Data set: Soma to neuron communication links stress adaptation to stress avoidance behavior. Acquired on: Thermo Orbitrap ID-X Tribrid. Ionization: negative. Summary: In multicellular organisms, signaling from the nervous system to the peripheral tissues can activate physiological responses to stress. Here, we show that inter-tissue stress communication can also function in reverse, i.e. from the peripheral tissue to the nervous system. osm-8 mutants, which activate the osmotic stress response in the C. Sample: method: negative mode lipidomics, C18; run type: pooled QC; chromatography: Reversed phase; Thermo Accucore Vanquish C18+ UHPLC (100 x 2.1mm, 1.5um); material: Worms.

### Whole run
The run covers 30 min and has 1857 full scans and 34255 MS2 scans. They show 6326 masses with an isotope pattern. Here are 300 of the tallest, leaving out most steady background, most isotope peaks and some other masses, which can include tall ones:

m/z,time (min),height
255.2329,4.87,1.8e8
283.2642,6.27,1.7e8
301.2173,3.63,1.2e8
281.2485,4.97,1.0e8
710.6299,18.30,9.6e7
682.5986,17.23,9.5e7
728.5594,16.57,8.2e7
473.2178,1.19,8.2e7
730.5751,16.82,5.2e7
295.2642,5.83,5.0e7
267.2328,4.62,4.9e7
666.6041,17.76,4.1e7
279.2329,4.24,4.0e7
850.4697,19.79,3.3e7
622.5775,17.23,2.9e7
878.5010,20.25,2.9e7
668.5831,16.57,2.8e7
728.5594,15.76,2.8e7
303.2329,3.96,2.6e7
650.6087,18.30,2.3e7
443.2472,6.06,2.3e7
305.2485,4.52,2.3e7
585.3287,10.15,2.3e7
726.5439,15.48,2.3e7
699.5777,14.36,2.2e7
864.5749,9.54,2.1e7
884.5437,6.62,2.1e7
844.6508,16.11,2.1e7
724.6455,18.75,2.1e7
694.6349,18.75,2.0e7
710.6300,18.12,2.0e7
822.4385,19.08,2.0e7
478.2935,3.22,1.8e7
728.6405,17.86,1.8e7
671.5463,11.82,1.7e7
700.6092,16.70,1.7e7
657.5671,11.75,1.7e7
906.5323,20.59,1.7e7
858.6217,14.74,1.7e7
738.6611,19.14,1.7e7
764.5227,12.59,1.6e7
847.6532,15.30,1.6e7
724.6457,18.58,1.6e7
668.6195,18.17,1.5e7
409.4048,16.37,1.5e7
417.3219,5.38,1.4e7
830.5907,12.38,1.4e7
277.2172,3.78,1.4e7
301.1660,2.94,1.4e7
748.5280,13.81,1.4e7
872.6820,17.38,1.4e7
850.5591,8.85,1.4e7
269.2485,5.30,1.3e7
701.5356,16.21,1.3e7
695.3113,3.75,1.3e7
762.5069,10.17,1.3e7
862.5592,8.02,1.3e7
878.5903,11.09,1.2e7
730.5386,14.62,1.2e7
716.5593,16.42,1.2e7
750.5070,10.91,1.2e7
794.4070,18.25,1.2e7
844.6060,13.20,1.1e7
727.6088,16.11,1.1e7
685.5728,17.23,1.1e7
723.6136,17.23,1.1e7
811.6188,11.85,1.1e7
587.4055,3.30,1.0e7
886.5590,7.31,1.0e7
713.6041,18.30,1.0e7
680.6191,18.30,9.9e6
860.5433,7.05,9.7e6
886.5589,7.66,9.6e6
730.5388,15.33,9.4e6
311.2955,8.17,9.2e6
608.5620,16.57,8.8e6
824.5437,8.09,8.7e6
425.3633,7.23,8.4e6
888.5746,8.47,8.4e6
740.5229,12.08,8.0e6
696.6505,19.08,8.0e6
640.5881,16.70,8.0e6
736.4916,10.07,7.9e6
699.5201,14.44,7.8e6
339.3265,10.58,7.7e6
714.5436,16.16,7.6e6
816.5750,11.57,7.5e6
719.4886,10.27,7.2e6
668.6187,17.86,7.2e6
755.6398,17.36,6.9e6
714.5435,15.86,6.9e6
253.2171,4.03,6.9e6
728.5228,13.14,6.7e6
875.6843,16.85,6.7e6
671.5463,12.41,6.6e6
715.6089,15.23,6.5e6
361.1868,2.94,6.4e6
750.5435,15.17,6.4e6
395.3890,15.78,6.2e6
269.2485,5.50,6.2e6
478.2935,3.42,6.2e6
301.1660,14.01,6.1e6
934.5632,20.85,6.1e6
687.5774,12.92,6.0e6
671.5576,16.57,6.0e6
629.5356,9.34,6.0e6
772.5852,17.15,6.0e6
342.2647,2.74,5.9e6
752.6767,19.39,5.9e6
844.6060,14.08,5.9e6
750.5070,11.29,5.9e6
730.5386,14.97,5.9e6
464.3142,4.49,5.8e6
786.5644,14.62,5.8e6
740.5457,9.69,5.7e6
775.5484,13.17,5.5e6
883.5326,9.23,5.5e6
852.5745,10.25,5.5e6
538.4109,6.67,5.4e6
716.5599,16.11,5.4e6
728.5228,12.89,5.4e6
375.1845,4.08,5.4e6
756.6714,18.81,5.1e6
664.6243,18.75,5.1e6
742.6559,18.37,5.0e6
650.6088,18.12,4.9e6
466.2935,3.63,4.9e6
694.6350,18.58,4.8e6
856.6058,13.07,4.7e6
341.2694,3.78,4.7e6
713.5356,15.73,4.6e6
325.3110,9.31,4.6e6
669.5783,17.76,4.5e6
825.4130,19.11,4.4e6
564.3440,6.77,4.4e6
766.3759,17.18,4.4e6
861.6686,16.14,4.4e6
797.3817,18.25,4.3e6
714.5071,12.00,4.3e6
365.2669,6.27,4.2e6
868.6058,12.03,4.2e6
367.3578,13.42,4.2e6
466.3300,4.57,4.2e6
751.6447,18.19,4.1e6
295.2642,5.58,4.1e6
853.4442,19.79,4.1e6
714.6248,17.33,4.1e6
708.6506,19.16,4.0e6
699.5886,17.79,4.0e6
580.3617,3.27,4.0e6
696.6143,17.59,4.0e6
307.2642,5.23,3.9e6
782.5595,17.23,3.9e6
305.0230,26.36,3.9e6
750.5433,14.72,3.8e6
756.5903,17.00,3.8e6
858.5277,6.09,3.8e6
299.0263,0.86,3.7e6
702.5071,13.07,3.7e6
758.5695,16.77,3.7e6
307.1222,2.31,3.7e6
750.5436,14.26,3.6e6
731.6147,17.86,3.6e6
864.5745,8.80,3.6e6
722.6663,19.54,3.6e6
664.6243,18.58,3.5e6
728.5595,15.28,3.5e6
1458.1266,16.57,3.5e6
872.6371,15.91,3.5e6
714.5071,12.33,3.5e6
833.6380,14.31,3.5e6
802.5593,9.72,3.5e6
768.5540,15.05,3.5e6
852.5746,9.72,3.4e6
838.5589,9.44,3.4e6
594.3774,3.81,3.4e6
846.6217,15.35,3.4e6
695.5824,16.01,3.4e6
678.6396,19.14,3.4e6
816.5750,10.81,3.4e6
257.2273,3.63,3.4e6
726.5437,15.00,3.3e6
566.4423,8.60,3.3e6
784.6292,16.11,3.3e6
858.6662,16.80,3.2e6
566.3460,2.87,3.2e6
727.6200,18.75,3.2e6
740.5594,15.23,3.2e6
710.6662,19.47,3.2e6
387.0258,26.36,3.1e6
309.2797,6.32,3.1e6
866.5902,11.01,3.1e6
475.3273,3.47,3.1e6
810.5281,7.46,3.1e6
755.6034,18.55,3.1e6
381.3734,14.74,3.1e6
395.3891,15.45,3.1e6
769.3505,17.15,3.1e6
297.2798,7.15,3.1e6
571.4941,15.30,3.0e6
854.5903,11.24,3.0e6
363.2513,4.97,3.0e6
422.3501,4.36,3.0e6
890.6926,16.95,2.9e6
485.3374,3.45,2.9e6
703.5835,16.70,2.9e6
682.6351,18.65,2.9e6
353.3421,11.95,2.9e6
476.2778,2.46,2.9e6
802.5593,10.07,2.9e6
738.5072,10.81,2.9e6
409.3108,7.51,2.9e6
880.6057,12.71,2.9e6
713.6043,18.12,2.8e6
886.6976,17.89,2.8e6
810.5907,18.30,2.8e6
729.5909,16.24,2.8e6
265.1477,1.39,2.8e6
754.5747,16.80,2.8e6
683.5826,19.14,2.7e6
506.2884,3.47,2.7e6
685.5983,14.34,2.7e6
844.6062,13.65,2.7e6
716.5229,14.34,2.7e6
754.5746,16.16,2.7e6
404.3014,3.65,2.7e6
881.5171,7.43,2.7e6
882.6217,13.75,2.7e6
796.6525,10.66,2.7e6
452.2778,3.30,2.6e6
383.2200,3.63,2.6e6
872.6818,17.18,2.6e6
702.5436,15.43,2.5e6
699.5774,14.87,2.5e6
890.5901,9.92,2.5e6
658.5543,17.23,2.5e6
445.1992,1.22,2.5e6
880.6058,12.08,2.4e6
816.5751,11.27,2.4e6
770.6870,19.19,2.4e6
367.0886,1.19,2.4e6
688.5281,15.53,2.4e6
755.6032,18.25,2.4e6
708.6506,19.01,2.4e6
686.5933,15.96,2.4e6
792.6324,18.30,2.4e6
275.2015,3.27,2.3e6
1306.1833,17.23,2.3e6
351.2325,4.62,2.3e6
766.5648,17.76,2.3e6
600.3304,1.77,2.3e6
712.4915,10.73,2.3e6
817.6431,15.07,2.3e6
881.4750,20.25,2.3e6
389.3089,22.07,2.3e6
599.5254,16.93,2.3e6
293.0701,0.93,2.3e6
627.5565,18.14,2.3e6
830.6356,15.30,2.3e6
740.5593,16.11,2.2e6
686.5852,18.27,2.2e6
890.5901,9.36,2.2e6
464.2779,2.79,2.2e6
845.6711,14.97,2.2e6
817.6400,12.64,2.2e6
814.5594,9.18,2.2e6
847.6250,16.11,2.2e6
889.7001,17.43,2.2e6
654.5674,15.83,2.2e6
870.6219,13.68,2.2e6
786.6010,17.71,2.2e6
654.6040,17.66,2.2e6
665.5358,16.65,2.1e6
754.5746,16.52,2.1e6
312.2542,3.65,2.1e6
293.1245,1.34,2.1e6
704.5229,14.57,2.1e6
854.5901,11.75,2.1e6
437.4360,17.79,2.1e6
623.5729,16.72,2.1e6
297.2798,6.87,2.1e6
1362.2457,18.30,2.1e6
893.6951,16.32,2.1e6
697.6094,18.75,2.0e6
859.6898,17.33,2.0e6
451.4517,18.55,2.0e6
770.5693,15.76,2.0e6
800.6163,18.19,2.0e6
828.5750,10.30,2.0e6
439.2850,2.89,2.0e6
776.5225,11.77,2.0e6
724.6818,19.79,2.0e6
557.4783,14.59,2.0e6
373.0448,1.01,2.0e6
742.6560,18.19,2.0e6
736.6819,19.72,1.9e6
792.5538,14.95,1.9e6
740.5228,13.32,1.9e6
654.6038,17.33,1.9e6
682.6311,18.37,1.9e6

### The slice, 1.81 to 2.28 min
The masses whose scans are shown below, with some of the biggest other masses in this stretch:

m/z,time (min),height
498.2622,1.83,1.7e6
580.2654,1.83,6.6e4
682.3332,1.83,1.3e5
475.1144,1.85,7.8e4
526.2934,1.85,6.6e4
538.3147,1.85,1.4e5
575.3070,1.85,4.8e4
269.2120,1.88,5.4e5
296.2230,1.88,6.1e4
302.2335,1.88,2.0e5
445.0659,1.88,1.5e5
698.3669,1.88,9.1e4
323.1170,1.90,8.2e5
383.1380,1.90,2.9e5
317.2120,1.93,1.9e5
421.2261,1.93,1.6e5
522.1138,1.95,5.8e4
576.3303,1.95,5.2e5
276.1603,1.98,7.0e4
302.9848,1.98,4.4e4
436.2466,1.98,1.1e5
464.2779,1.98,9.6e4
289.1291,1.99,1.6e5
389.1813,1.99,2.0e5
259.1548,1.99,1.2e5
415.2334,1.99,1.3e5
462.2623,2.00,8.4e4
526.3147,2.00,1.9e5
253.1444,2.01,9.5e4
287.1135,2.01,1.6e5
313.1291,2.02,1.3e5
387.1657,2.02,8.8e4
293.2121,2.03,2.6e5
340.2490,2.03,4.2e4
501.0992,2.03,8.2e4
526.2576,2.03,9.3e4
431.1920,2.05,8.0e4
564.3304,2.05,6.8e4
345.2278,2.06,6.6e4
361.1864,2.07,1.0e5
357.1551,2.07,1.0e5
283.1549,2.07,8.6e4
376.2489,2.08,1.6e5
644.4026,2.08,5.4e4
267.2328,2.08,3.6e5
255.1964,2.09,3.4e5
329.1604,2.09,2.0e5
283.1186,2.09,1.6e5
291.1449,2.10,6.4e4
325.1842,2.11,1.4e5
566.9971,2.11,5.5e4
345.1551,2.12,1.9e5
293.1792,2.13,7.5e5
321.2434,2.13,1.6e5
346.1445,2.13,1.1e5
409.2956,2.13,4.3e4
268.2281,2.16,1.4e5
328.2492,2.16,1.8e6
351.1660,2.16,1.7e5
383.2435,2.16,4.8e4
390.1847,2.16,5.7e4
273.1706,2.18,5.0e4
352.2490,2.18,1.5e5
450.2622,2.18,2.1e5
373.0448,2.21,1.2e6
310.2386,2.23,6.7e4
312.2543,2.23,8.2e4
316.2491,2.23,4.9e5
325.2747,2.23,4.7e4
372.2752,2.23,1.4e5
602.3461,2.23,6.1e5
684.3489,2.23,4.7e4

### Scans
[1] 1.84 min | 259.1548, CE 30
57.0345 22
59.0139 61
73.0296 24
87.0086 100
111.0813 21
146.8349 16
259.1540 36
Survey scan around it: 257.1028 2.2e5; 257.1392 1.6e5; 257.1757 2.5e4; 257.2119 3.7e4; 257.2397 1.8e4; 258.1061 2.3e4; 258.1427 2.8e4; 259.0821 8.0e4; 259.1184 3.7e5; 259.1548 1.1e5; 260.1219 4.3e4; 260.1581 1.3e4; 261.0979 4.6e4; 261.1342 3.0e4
Ion formula C13H23O5-; adduct and structure open. Confidence 1.00.
Peak assignments:
259.1540 C13H23O5- (precursor)
111.0813 C7H11O-
87.0086 C3H3O3-
73.0296 C3H5O2-
59.0139 C2H3O2-
57.0345 C3H5O-

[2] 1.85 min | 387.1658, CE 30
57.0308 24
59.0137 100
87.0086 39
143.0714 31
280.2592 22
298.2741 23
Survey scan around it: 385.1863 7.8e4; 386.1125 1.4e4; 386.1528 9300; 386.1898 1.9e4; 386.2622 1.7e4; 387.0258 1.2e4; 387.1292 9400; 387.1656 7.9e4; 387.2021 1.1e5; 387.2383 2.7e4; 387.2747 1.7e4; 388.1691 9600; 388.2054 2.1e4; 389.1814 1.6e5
Ion formula C18H27O9-; adduct and structure open. Confidence 0.99.
Peak assignments:
143.0714 C7H11O3-
87.0086 C3H3O3-
59.0137 C2H3O2-

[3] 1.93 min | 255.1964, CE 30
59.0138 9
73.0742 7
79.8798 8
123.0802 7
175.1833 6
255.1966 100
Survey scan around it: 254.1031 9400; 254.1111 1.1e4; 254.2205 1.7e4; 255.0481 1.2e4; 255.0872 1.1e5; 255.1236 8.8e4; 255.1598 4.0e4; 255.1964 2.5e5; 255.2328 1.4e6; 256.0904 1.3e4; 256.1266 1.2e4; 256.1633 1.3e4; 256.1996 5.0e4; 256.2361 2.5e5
Best ion formula, uncertain: C15H27O3-. The spectrum may be mixed.

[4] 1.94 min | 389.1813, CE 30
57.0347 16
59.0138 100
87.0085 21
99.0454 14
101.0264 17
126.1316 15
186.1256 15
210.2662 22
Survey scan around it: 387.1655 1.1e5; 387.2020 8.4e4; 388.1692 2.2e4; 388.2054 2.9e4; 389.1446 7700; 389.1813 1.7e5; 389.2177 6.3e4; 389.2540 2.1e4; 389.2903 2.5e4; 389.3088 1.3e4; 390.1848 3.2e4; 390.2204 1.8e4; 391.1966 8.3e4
Best ion formula, uncertain: C18H29O9-. Confidence 0.87.
Peak assignments:
99.0454 C5H7O2-
87.0085 C3H3O3-
59.0138 C2H3O2-
57.0347 C3H5O-

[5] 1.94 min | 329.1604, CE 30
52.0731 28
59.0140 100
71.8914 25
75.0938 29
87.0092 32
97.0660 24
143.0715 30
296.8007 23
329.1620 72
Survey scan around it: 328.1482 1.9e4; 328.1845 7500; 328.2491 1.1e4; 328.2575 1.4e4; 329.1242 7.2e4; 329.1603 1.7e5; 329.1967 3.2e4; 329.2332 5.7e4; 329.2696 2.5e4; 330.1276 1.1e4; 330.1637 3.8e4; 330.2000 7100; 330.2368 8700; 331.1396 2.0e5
Best ion formula, uncertain: C16H25O7-. A better scan would help confirm this. Confidence 0.87. The spectrum may be mixed.
Peak assignments:
329.1620 C16H25O7- (precursor)
143.0715 C7H11O3-
97.0660 C6H9O-
87.0092 C3H3O3-
59.0140 C2H3O2-

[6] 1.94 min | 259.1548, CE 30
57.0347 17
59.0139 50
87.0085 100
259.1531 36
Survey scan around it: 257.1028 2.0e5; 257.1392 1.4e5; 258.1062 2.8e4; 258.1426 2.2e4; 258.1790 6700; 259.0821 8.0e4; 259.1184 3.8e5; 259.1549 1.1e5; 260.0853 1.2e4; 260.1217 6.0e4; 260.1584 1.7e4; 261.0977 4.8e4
Ion formula C13H23O5-; adduct and structure open. Confidence 0.99.
Peak assignments:
259.1531 C13H23O5- (precursor)
87.0085 C3H3O3-
59.0139 C2H3O2-
57.0347 C3H5O-

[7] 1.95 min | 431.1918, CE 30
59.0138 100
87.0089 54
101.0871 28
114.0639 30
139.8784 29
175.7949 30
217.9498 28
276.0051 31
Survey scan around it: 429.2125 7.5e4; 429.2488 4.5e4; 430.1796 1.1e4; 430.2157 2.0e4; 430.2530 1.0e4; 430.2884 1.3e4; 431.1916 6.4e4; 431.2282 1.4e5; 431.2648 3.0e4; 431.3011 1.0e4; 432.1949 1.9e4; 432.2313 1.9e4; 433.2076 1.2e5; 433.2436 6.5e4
Best ion formula, uncertain: C20H31O10-. Much of the strong signal is not assigned to this ion. The spectrum may be mixed.

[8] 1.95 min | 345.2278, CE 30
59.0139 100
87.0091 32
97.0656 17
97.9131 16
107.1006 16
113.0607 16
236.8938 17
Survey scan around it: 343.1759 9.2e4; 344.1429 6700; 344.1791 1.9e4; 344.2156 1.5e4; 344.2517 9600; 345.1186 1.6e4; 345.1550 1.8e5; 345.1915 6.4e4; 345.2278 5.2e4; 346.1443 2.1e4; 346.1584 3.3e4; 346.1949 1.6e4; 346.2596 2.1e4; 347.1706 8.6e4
Best ion formula, uncertain: C18H33O6-. Confidence 0.85. The spectrum may be mixed.
Peak assignments:
113.0607 C6H9O2-
97.0656 C6H9O-
87.0091 C3H3O3-
59.0139 C2H3O2-

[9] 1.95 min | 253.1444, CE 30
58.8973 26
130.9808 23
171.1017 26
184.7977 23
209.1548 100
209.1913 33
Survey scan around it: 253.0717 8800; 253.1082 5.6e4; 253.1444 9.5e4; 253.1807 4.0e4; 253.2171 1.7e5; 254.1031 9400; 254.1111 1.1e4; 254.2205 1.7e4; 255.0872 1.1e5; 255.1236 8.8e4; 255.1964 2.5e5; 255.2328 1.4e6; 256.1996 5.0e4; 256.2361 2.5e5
Ion C14H21O4-, likely [M-H]- of C14H22O4; structure open. Confidence 0.95.
Peak assignments:
209.1548 C13H21O2-
171.1017 C9H15O3-
Possible structures for C14H22O4 [M-H]- (probability):
26% C=C1C(=O)OC(CCCCCCCC)C1C(=O)O
5% 4-methyl-2-octyl-5-oxo-2H-furan-3-carboxylic acid, CCCCCCCCC1OC(=O)C(C)=C1C(=O)O
69% none of these

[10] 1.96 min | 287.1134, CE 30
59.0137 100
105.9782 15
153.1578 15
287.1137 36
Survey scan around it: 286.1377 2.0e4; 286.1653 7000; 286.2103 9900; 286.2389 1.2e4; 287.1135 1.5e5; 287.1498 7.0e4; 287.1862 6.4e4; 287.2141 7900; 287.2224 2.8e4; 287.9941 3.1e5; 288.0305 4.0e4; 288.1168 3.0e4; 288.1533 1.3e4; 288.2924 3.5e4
Best ion formula, uncertain: C13H19O7-. Confidence 0.54. The spectrum may be mixed.
Peak assignments:
287.1137 C13H19O7- (precursor)
59.0137 C2H3O2-

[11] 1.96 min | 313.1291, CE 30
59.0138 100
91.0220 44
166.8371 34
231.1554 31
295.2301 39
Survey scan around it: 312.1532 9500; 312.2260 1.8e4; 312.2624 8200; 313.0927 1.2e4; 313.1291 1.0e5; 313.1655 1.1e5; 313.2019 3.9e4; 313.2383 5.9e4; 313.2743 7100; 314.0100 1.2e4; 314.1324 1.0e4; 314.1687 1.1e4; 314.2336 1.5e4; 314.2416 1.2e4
Best ion formula, uncertain: C15H21O7-. A better scan would help confirm this. The spectrum may be mixed.

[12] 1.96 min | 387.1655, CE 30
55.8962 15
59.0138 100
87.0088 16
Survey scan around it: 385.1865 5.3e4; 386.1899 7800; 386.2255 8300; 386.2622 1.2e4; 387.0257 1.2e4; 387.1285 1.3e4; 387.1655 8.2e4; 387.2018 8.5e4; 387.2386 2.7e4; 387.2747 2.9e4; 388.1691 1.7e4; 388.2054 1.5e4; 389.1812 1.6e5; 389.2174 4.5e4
Ion formula C18H27O9-; adduct and structure open. Confidence 0.92.
Peak assignments:
87.0088 C3H3O3-
59.0138 C2H3O2-

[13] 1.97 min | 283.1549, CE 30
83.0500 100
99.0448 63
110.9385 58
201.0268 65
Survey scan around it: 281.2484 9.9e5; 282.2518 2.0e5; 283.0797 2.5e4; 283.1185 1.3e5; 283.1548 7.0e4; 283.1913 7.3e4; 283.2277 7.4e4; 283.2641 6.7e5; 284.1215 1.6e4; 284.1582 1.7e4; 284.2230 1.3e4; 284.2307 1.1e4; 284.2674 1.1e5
Ion formula C15H23O5-; adduct and structure open. Confidence 0.96.
Peak assignments:
99.0448 C5H7O2-
83.0500 C5H7O-

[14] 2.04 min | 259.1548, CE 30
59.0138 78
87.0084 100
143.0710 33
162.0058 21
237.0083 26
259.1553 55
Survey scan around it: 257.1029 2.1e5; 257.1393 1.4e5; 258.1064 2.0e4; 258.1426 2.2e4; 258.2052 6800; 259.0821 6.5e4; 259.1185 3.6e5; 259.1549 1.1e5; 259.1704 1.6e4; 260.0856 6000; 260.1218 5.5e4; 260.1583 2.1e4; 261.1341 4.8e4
Ion formula C13H23O5-; adduct and structure open. Confidence 0.98.
Peak assignments:
259.1553 C13H23O5- (precursor)
143.0710 C7H11O3-
87.0084 C3H3O3-
59.0138 C2H3O2-

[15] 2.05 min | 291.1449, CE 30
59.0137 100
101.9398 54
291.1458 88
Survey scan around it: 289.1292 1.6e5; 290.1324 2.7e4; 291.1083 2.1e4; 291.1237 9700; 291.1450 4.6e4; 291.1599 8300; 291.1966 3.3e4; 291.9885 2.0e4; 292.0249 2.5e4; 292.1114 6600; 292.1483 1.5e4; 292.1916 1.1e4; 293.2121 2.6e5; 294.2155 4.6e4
Ion formula C13H23O7-; adduct and structure open. Another ion of the same compound would help confirm this. Confidence 0.94.
Peak assignments:
291.1458 C13H23O7- (precursor)
59.0137 C2H3O2-

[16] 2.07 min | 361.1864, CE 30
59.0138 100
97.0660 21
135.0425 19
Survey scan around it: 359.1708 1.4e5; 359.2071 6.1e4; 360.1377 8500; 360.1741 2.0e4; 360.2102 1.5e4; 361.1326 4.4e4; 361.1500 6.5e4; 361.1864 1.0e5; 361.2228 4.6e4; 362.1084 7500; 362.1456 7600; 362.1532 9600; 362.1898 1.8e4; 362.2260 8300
Ion formula C17H29O8-; adduct and structure open. Confidence 0.95.
Peak assignments:
97.0660 C6H9O-
59.0138 C2H3O2-

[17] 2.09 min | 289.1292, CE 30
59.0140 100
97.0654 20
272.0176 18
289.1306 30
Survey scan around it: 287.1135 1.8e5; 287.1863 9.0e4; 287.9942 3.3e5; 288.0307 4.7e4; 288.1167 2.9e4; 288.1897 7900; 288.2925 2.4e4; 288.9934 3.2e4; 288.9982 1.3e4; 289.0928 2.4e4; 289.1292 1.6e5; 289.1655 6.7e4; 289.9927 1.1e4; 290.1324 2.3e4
Ion formula C13H21O7-; adduct and structure open. Confidence 0.97.
Peak assignments:
289.1306 C13H21O7- (precursor)
97.0654 C6H9O-
59.0140 C2H3O2-

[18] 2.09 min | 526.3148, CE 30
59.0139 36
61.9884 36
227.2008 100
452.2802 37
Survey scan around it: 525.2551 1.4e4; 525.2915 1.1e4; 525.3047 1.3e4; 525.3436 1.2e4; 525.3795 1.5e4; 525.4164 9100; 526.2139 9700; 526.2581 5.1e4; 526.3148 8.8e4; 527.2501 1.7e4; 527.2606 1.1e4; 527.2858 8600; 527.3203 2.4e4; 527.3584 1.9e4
Ion formula C24H49NO9P-; adduct and structure open. Confidence 0.91.
Peak assignments:
227.2008 C14H27O2-
59.0139 C2H3O2-

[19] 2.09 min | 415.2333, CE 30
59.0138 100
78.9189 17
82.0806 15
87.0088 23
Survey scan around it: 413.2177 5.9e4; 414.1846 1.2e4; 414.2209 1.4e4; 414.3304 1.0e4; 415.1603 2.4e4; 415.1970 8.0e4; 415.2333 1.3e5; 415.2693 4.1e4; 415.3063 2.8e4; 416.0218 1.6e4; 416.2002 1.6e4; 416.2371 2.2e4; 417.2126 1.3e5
Ion formula C21H35O8-; adduct and structure open. Confidence 0.90.
Peak assignments:
87.0088 C3H3O3-
59.0138 C2H3O2-

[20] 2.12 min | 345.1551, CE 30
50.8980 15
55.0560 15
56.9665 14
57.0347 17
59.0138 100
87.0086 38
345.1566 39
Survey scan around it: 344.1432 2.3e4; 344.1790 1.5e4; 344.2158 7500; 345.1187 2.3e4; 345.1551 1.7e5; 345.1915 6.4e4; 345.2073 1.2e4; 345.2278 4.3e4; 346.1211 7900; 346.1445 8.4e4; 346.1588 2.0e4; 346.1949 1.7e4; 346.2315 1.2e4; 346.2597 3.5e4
Ion formula C16H25O8-; adduct and structure open. Confidence 0.97.
Peak assignments:
345.1566 C16H25O8- (precursor)
87.0086 C3H3O3-
59.0138 C2H3O2-
57.0347 C3H5O-
55.0560 C4H7-

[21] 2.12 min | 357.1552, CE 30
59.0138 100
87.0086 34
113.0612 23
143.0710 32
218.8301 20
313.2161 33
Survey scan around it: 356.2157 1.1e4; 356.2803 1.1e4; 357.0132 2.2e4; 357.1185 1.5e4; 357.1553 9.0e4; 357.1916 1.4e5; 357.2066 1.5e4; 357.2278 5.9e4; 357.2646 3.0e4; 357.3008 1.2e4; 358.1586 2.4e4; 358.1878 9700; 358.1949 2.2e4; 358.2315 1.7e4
Ion formula C17H25O8-; adduct and structure open. Confidence 0.96.
Peak assignments:
143.0710 C7H11O3-
113.0612 C6H9O2-
87.0086 C3H3O3-
59.0138 C2H3O2-

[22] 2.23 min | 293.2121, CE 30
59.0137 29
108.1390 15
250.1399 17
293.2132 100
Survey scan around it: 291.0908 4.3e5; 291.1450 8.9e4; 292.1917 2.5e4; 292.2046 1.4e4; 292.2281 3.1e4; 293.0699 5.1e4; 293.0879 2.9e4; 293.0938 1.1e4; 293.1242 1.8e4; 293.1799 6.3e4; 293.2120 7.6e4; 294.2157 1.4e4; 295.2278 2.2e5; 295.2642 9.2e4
Best ion formula, uncertain: C18H29O3-. The spectrum may be mixed.

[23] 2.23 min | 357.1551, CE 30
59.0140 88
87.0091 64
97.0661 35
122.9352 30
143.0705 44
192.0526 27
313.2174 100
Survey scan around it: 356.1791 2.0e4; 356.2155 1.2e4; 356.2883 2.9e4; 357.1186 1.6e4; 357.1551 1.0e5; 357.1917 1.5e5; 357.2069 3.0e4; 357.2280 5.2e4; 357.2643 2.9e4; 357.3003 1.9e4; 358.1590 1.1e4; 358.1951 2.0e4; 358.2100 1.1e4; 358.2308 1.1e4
Best ion formula, uncertain: C17H25O8-. A better scan would help confirm this. Confidence 0.89. The spectrum may be mixed.
Peak assignments:
143.0705 C7H11O3-
97.0661 C6H9O-
87.0091 C3H3O3-
59.0140 C2H3O2-

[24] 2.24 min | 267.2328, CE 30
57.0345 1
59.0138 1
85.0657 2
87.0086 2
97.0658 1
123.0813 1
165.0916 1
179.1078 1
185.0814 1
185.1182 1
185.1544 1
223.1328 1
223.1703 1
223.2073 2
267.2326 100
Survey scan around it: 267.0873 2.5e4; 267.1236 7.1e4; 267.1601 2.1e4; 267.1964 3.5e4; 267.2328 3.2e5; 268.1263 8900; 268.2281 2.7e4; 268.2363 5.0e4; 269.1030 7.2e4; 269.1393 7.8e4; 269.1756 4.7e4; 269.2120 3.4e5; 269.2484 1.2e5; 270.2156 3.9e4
Ion C17H31O2-, likely [M-H]- of C17H32O2; structure open. Confidence 0.81.
Peak assignments:
267.2326 C17H31O2- (precursor)
223.2073 C15H27O-
223.1703 C14H23O2-
185.1544 C11H21O2-
123.0813 C8H11O-
97.0658 C6H9O-
85.0657 C5H9O-
59.0138 C2H3O2-
57.0345 C3H5O-

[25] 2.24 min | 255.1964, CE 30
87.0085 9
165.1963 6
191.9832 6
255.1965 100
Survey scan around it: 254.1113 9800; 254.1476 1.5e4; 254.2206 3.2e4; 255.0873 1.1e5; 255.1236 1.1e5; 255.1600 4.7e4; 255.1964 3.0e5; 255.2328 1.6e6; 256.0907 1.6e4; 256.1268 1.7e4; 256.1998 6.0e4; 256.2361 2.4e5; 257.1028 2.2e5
Best ion formula, uncertain: C15H27O3-. The spectrum may be mixed.

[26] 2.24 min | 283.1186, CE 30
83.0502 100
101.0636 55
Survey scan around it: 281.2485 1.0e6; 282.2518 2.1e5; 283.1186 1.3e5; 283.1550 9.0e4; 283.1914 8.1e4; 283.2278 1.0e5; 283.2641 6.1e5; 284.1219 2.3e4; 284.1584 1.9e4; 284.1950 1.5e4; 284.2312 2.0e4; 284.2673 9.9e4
Ion formula C14H19O6-; adduct and structure open. A better scan would help confirm this. Confidence 0.93. The spectrum may be mixed.
Peak assignments:
83.0502 C5H7O-

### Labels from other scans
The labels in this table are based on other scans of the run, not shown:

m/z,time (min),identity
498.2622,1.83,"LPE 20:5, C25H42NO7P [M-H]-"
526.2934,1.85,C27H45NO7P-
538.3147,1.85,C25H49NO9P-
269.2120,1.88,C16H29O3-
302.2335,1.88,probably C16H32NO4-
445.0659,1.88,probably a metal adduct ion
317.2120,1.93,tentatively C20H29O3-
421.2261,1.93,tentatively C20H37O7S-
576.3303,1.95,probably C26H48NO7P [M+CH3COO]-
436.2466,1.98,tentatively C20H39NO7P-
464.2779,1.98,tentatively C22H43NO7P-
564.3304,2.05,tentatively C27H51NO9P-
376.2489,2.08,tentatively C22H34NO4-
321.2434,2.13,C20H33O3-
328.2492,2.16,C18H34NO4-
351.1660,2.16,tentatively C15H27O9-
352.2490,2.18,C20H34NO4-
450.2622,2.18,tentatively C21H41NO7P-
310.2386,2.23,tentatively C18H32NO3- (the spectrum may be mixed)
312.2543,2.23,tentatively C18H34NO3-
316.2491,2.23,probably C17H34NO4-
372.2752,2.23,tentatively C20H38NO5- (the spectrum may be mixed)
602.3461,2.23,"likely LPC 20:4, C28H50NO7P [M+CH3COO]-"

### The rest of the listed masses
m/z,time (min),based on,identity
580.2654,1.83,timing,probably [M-H+CH3COONa]- of the molecule that gives 498.2622 (LPE 20:5)
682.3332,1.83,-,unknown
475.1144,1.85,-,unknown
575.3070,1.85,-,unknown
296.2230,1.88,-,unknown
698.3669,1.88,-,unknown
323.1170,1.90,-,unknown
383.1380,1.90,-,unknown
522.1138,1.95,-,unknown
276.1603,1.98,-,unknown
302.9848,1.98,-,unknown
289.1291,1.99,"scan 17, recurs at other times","C13H21O7- (perhaps background, or a peak's tail)"
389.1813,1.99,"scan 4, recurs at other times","tentatively C18H29O9- (perhaps background, or a peak's tail)"
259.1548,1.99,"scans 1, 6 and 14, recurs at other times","C13H23O5- (perhaps background, or a peak's tail)"
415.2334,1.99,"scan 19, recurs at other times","C21H35O8- (perhaps background, or a peak's tail)"
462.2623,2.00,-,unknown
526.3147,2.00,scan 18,C24H49NO9P-
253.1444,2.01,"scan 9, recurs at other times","probably C14H22O4 [M-H]- (perhaps background, or a peak's tail)"
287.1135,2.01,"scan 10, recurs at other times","tentatively C13H19O7- (the spectrum may be mixed) (perhaps background, or a peak's tail)"
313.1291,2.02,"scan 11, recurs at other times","tentatively C15H21O7- (the spectrum may be mixed) (perhaps background, or a peak's tail)"
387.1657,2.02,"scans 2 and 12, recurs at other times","C18H27O9- (perhaps background, or a peak's tail)"
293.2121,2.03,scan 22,tentatively C18H29O3- (the spectrum may be mixed)
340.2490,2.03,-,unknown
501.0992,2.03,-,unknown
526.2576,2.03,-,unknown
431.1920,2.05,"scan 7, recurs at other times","tentatively C20H31O10- (the spectrum may be mixed) (perhaps background, or a peak's tail)"
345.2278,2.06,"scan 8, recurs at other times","tentatively C18H33O6- (the spectrum may be mixed) (perhaps background, or a peak's tail)"
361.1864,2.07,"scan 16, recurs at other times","C17H29O8- (perhaps background, or a peak's tail)"
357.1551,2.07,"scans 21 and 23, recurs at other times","C17H25O8- (perhaps background, or a peak's tail)"
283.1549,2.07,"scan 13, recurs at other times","C15H23O5- (perhaps background, or a peak's tail)"
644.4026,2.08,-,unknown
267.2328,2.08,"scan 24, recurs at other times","probably C17H32O2 [M-H]- (perhaps background, or a peak's tail)"
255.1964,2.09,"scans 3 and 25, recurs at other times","tentatively C15H27O3- (the spectrum may be mixed) (perhaps background, or a peak's tail)"
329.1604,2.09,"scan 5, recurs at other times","tentatively C16H25O7- (the spectrum may be mixed) (perhaps background, or a peak's tail)"
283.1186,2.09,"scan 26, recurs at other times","probably C14H19O6- (the spectrum may be mixed) (perhaps background, or a peak's tail)"
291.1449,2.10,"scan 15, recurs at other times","probably C13H23O7- (perhaps background, or a peak's tail)"
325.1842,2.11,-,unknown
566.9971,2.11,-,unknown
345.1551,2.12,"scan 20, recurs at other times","C16H25O8- (perhaps background, or a peak's tail)"
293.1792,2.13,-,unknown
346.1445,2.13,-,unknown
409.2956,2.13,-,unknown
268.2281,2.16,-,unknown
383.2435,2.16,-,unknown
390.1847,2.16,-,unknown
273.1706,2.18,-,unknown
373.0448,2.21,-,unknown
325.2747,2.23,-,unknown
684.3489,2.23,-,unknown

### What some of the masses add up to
- At 1.83 min, 2 masses probably come from one molecule, LPE 20:5 (C25H42NO7P): 498.2622 [M-H]- and 580.2654 [M-H+CH3COONa]-.